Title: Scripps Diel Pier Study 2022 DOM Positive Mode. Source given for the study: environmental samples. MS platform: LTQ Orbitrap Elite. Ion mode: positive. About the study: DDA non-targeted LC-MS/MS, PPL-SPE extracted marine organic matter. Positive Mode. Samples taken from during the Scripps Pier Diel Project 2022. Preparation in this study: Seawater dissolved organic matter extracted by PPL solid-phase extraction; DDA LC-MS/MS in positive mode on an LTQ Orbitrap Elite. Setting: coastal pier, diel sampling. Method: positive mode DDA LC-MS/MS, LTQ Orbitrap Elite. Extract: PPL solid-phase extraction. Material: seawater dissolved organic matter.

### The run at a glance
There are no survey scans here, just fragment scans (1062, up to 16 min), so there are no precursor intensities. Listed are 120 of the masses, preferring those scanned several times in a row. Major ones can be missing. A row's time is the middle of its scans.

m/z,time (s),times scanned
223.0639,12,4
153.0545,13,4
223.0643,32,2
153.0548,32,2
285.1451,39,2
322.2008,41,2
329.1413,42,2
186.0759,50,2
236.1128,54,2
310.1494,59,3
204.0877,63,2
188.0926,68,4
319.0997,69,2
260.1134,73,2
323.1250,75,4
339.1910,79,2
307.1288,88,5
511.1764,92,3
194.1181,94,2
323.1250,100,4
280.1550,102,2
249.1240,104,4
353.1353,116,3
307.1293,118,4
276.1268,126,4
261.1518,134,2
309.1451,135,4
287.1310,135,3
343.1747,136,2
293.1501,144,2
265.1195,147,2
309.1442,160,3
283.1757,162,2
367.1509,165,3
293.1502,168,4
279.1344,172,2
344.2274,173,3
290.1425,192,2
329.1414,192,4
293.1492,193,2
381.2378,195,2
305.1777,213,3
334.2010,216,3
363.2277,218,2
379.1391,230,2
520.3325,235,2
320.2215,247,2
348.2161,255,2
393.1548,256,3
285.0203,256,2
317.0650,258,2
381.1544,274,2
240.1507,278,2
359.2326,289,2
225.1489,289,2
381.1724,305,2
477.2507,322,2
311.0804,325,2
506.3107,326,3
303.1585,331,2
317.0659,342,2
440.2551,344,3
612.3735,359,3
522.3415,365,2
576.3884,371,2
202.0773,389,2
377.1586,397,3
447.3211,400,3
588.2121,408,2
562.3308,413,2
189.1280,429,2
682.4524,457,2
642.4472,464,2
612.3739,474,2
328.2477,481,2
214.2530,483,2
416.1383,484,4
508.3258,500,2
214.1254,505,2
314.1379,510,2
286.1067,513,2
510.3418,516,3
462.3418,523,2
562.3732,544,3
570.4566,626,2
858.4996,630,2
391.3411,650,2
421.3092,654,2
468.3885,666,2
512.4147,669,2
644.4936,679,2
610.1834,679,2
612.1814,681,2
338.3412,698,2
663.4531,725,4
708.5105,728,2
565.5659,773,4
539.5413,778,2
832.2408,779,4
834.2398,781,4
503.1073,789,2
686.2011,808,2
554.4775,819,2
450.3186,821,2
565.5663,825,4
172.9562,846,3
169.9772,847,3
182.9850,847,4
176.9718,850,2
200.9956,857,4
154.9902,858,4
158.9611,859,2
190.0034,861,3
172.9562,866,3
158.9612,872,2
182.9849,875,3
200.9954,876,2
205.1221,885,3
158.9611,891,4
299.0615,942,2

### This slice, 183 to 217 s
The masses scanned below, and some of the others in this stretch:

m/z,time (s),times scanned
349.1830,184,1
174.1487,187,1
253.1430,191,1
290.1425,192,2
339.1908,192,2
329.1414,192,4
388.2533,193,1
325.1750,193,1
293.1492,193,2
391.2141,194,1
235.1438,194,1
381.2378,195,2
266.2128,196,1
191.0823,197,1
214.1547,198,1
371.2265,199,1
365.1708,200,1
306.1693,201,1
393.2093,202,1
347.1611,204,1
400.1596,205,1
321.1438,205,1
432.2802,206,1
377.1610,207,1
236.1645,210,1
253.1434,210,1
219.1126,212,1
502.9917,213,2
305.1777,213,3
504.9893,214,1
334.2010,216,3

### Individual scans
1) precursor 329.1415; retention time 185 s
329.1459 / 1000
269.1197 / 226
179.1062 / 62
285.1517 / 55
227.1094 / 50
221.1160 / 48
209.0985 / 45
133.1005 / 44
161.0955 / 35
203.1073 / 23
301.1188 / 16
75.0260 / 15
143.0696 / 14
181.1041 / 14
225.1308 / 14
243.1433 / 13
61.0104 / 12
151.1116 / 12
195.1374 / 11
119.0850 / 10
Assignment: Neutral losses: CO2 to 285.1517, C2H4O2 to 269.1197. Low-mass fragments fit 151.1116 C10H15O+, 143.0696 C7H11O3+, 133.1005 C10H13+. Candidate ion formulas, none certain: C16H25O5S+ 0.25.

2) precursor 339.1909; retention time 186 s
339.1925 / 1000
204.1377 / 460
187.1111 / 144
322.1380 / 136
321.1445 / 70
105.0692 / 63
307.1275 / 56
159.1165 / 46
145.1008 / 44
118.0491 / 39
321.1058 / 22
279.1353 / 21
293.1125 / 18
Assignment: Candidate ion formulas, none certain: C17H27N2O5+ 0.82. If right, neutral C17H26N2O5, [M+H]+. Assuming C17H27N2O5+: assigned ions: 204.1377 C13H18NO+, 187.1111 C13H15O+, 159.1165 C12H15+, 145.1008 C11H13+, 118.0491 C4H8NO3+, 105.0692 C8H9+.

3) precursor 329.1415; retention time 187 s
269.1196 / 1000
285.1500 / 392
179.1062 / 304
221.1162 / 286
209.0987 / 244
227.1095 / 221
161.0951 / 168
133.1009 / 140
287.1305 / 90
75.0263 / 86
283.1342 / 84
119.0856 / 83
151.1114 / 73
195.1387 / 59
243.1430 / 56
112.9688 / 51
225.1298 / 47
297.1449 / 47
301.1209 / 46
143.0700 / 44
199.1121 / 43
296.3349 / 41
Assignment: Neutral losses: CO2 to 285.1500, C2H4O2 to 269.1196. Candidate ion formulas, none certain: C16H25O5S+ 0.88. If right, neutral C16H24O5S, [M+H]+. Assuming C16H25O5S+: peaks explained: 287.1305 C14H23O4S+, 285.1500 C15H25O3S+, 283.1342 C15H23O3S+, 269.1196 C14H21O3S+, 227.1095 C12H19O2S+, 225.1298 C13H21OS+, 221.1162 C13H17O3+, 209.0987 C12H17OS+, 179.1062 C11H15O2+, 161.0951 C11H13O+, 151.1114 C10H15O+, 143.0700 C7H11O3+, 133.1009 C10H13+, 119.0856 C9H11+, 112.9688 C4HO2S+, 75.0263 C3H7S+.

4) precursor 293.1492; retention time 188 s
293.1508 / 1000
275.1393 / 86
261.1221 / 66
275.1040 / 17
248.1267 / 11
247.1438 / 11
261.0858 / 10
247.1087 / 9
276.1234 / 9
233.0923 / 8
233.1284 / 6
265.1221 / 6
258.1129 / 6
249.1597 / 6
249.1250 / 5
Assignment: Neutral losses: CH4O to 261.1221, CH3NO to 248.1267, CH2O2 to 247.1438.

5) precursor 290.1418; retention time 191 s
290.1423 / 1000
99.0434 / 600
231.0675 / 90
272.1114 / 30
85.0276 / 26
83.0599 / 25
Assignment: The ion is C13H24NO4S+. A better scan would help confirm this.
Peaks:
  85.0276 C4H5O2+
  99.0434 C5H7O2+
  231.0675 C10H15O4S+ (C3H9N lost)
  290.1423 C13H24NO4S+ (precursor)

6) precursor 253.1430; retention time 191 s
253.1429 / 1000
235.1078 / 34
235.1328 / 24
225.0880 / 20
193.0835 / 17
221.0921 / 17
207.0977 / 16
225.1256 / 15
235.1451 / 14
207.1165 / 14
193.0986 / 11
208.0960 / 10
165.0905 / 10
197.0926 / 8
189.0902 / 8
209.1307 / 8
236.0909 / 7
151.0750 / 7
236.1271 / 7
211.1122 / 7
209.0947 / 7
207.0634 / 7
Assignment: Likely formula C14H20O4 ([M+H]+, ion C14H21O4+).

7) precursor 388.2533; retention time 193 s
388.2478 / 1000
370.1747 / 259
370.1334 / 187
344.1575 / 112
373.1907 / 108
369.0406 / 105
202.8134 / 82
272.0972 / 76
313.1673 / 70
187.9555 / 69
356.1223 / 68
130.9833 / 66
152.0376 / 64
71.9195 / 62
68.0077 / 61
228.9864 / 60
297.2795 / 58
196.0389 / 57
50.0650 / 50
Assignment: Best ion formula, uncertain: C16H38NO9+. A better scan would help confirm this.

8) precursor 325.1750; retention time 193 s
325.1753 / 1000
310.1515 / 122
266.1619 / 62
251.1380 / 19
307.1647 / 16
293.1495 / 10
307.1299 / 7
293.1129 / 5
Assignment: Likely formula C16H24N2O5 ([M+H]+, ion C16H25N2O5+).
Chance of each structure for C16H24N2O5 [M+H]+:
  COC1=C(NC2=CCCCC2)CC(O)(CO)CC1=NCC(=O)O (in silico) 0.15
  something else 0.85
Peaks:
  251.1380 C13H19N2O3+ (C3H6O2 lost)
  266.1619 C14H22N2O3+•
  307.1647 C16H23N2O4+ (H2O lost)
  310.1515 C15H22N2O5+•
  325.1753 C16H25N2O5+ (precursor)

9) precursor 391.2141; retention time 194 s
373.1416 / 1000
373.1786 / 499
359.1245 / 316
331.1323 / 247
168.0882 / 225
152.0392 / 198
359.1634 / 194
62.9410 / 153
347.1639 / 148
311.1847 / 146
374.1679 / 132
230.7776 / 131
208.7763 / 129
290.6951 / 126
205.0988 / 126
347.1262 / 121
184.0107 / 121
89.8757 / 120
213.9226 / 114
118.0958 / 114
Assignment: Best ion formula, uncertain: C26H28N2Na+.

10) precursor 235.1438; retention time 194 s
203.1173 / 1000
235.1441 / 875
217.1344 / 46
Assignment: The ion is C13H19N2O2+.
Peaks:
  203.1173 C12H15N2O+ (CH4O lost)
  235.1441 C13H19N2O2+ (precursor)

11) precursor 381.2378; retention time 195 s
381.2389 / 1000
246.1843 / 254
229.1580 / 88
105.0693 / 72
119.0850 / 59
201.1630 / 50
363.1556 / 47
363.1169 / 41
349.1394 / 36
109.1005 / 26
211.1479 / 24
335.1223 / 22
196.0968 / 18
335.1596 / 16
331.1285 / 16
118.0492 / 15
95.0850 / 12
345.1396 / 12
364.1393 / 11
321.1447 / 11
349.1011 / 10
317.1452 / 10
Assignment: Candidate ion formulas, none certain: C20H33N2O5+ 0.88. If right, neutral C20H32N2O5, [M+H]+. Assuming C20H33N2O5+: fragments: 246.1843 C16H24NO+, 229.1580 C16H21O+, 201.1630 C15H21+, 196.0968 C10H14NO3+, 119.0850 C9H11+, 118.0492 C4H8NO3+, 109.1005 C8H13+, 105.0693 C8H9+, 95.0850 C7H11+.

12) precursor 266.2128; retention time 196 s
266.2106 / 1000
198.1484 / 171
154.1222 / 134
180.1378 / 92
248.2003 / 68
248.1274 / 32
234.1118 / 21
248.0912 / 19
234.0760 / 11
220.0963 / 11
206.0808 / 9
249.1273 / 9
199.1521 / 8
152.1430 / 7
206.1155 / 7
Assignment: Neutral losses: H2O to 248.2003. Low-mass fragments fit 154.1222 C9H16NO+.

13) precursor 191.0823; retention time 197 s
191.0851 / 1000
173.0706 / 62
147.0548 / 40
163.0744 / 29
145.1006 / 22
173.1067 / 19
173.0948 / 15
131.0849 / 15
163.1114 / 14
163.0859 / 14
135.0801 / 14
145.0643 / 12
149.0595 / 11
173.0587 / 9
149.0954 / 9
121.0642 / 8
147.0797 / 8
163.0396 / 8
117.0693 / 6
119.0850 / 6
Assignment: Neutral losses: H2O to 173.0706, CO to 163.0859. Low-mass fragments fit 135.0801 C9H11O+, 121.0642 C8H9O+, 119.0850 C9H11+, 117.0693 C9H9+.

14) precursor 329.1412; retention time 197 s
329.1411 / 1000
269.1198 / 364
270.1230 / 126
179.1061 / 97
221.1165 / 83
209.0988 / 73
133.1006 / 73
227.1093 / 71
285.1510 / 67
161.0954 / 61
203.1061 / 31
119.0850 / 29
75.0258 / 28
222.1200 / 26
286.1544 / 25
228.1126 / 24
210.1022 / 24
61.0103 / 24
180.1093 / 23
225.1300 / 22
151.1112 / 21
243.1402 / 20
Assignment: Neutral losses: CO2 to 285.1510, C2H4O2 to 269.1198. Low-mass fragments fit 151.1112 C10H15O+, 133.1006 C10H13+, 119.0850 C9H11+.

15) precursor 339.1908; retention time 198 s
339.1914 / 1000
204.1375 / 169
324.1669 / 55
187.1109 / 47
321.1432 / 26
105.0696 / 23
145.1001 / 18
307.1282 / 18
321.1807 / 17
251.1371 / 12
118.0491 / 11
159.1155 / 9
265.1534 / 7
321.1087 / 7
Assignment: Best formula C17H26N2O5 as [M+H]+; not identified further.
Peaks:
  105.0696 C8H9+
  118.0491 C4H8NO3+
  145.1001 C11H13+
  159.1155 C12H15+
  187.1109 C13H15O+
  204.1375 C13H18NO+
  251.1371 C13H19N2O3+ (C4H8O2 lost)
  265.1534 C14H21N2O3+ (C3H6O2 lost)
  324.1669 C16H24N2O5+•
  339.1914 C17H27N2O5+ (precursor)

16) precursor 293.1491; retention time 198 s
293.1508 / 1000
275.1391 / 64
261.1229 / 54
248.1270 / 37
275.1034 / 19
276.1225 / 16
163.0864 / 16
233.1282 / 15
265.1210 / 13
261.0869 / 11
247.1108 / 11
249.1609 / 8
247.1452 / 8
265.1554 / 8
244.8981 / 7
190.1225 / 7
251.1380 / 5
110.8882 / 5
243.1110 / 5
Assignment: Neutral losses: NH3 to 276.1225, CH4O to 261.1229, CH3NO to 248.1270, C2H4O2 to 233.1282.

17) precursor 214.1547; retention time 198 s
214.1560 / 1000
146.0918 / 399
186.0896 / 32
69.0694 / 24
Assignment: Neutral losses: C5H8 to 146.0918. Low-mass fragments fit 146.0918 C5H12N3O2+, 69.0694 C5H9+. Candidate ion formulas, none certain: C10H20N3O2+ 0.39.

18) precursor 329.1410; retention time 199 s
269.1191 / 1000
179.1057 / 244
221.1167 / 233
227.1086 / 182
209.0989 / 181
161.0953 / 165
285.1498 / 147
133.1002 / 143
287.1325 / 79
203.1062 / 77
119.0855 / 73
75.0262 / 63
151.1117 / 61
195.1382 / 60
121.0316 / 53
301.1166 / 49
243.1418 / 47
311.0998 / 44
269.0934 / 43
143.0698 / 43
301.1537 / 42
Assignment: Neutral losses: CO2 to 285.1498, C2H4O2 to 269.1191. Low-mass fragments fit 133.1002 C10H13+, 119.0855 C9H11+. Candidate ion formulas, none certain: C16H25O5S+ 0.30.

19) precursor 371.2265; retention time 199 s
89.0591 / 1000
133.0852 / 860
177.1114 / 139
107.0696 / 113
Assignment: Best structure, with high confidence: Octaethylene glycol, OCCOCCOCCOCCOCCOCCOCCOCCO (C16H34O9, [M+H]+). Likely class: Organooxygen compounds.
Chance of each structure for C16H34O9 [M+H]+:
  Octaethylene glycol, OCCOCCOCCOCCOCCOCCOCCOCCO 0.92
  something else 0.08
Peaks:
  89.0591 C4H9O2+ (piece *CCOCCO)
  107.0696 C4H11O3+ (piece *OCCOCCO)
  133.0852 C6H13O3+ (piece *CCOCCOCCO)
  177.1114 C8H17O4+ (piece *CCOCCOCCOCCO)

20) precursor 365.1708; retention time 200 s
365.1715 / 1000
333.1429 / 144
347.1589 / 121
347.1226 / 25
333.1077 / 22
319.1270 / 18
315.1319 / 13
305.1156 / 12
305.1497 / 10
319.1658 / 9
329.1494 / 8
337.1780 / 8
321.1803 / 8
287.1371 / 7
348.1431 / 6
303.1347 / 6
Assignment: Neutral losses: H2O to 347.1589, CH4O to 333.1429, C2H6O to 319.1270. Candidate ion formulas, none certain: C18H25N2O6+ 0.84. If right, neutral C18H24N2O6, [M+H]+. Assuming C18H25N2O6+: fragment formulas: 348.1431 C18H22NO6+, 347.1589 C18H23N2O5+, 333.1429 C17H21N2O5+, 321.1803 C17H25N2O4+, 319.1270 C16H19N2O5+, 315.1319 C17H19N2O4+, 287.1371 C16H19N2O3+.

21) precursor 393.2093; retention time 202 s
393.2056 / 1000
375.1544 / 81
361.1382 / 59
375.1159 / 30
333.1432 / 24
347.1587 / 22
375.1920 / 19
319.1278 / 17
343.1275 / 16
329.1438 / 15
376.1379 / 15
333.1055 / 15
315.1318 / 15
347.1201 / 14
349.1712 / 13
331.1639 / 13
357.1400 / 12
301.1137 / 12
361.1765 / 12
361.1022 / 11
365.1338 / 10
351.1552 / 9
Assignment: Comes out with scan 19, and the two masses fit one molecule, C16H34O9, as [M+H]+ there and [M+Na]+ here. The ion is then C16H34NaO9+.

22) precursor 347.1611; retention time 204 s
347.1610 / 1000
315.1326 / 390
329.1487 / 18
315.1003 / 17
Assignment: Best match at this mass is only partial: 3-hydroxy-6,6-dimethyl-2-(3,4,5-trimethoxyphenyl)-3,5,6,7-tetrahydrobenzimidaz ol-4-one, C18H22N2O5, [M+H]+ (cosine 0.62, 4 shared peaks).

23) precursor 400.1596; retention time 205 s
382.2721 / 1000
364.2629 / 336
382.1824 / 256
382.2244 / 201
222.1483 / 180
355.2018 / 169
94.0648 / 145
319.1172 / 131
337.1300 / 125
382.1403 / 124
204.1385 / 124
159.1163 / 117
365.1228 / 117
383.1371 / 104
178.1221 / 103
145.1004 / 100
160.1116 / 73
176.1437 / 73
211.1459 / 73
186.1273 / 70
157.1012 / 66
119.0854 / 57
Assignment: Low-mass fragments fit 160.1116 C11H14N+, 159.1163 C12H15+, 145.1004 C11H13+, 119.0854 C9H11+, 94.0648 C6H8N+.

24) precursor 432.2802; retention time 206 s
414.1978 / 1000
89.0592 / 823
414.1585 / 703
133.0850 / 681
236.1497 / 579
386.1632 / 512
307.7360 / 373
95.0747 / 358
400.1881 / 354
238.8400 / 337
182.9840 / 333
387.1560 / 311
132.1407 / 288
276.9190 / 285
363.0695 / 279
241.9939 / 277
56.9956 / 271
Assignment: The ion is C18H42NO10+. A better scan would help confirm this.

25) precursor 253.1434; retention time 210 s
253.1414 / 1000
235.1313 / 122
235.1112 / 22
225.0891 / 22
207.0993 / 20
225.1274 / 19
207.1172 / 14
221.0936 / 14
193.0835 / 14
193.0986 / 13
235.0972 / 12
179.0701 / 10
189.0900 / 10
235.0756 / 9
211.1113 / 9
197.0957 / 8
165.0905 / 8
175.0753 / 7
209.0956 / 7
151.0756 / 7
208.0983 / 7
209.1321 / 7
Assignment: Likely formula C14H20O4 ([M+H]+, ion C14H21O4+).

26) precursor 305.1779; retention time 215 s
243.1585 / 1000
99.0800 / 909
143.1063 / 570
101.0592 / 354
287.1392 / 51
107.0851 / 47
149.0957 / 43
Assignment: Candidate ion formulas, none certain: C15H29O4S+ 0.72. If right, neutral C15H28O4S, [M+H]+. Assuming C15H29O4S+: fragment formulas: 243.1585 C13H23O4+, 149.0957 C10H13O+, 143.1063 C8H15O2+, 107.0851 C8H11+, 101.0592 C5H9O2+, 99.0800 C6H11O+.

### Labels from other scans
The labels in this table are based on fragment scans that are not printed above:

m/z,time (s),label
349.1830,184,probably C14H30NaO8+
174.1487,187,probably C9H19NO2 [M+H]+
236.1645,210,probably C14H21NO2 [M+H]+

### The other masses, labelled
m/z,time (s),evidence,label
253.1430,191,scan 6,probably C14H20O4 [M+H]+
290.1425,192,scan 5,probably C13H24NO4S+
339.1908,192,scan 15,probably C17H26N2O5 [M+H]+
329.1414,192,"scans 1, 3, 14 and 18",unlabelled
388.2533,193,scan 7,"tentatively C16H38NO9+, in a PEG-type series, so probably a contaminant"
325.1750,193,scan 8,probably C16H24N2O5 [M+H]+
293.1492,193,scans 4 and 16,unlabelled
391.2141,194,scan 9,tentatively C26H28N2Na+
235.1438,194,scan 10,C13H19N2O2+
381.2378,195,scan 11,unlabelled
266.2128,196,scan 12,unlabelled
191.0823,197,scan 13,unlabelled
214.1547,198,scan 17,unlabelled
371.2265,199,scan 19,"Octaethylene glycol, C16H34O9 [M+H]+, usually a lab contaminant"
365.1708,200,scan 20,unlabelled
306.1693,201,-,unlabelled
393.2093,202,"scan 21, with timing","probably [M+Na]+ of the molecule that gives 371.2265 (Octaethylene glycol), usually a lab contaminant"
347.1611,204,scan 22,unlabelled
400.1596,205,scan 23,unlabelled
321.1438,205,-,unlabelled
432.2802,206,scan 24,"probably C18H42NO10+, in a PEG-type series, so probably a contaminant"
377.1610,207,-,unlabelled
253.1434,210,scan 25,probably C14H20O4 [M+H]+
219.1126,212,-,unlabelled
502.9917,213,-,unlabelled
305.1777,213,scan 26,unlabelled
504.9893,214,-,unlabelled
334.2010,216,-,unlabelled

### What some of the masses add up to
- At 199 s, 2 masses probably come from one molecule, Octaethylene glycol (C16H34O9), usually a lab contaminant: 371.2265 [M+H]+ and 393.2093 [M+Na]+.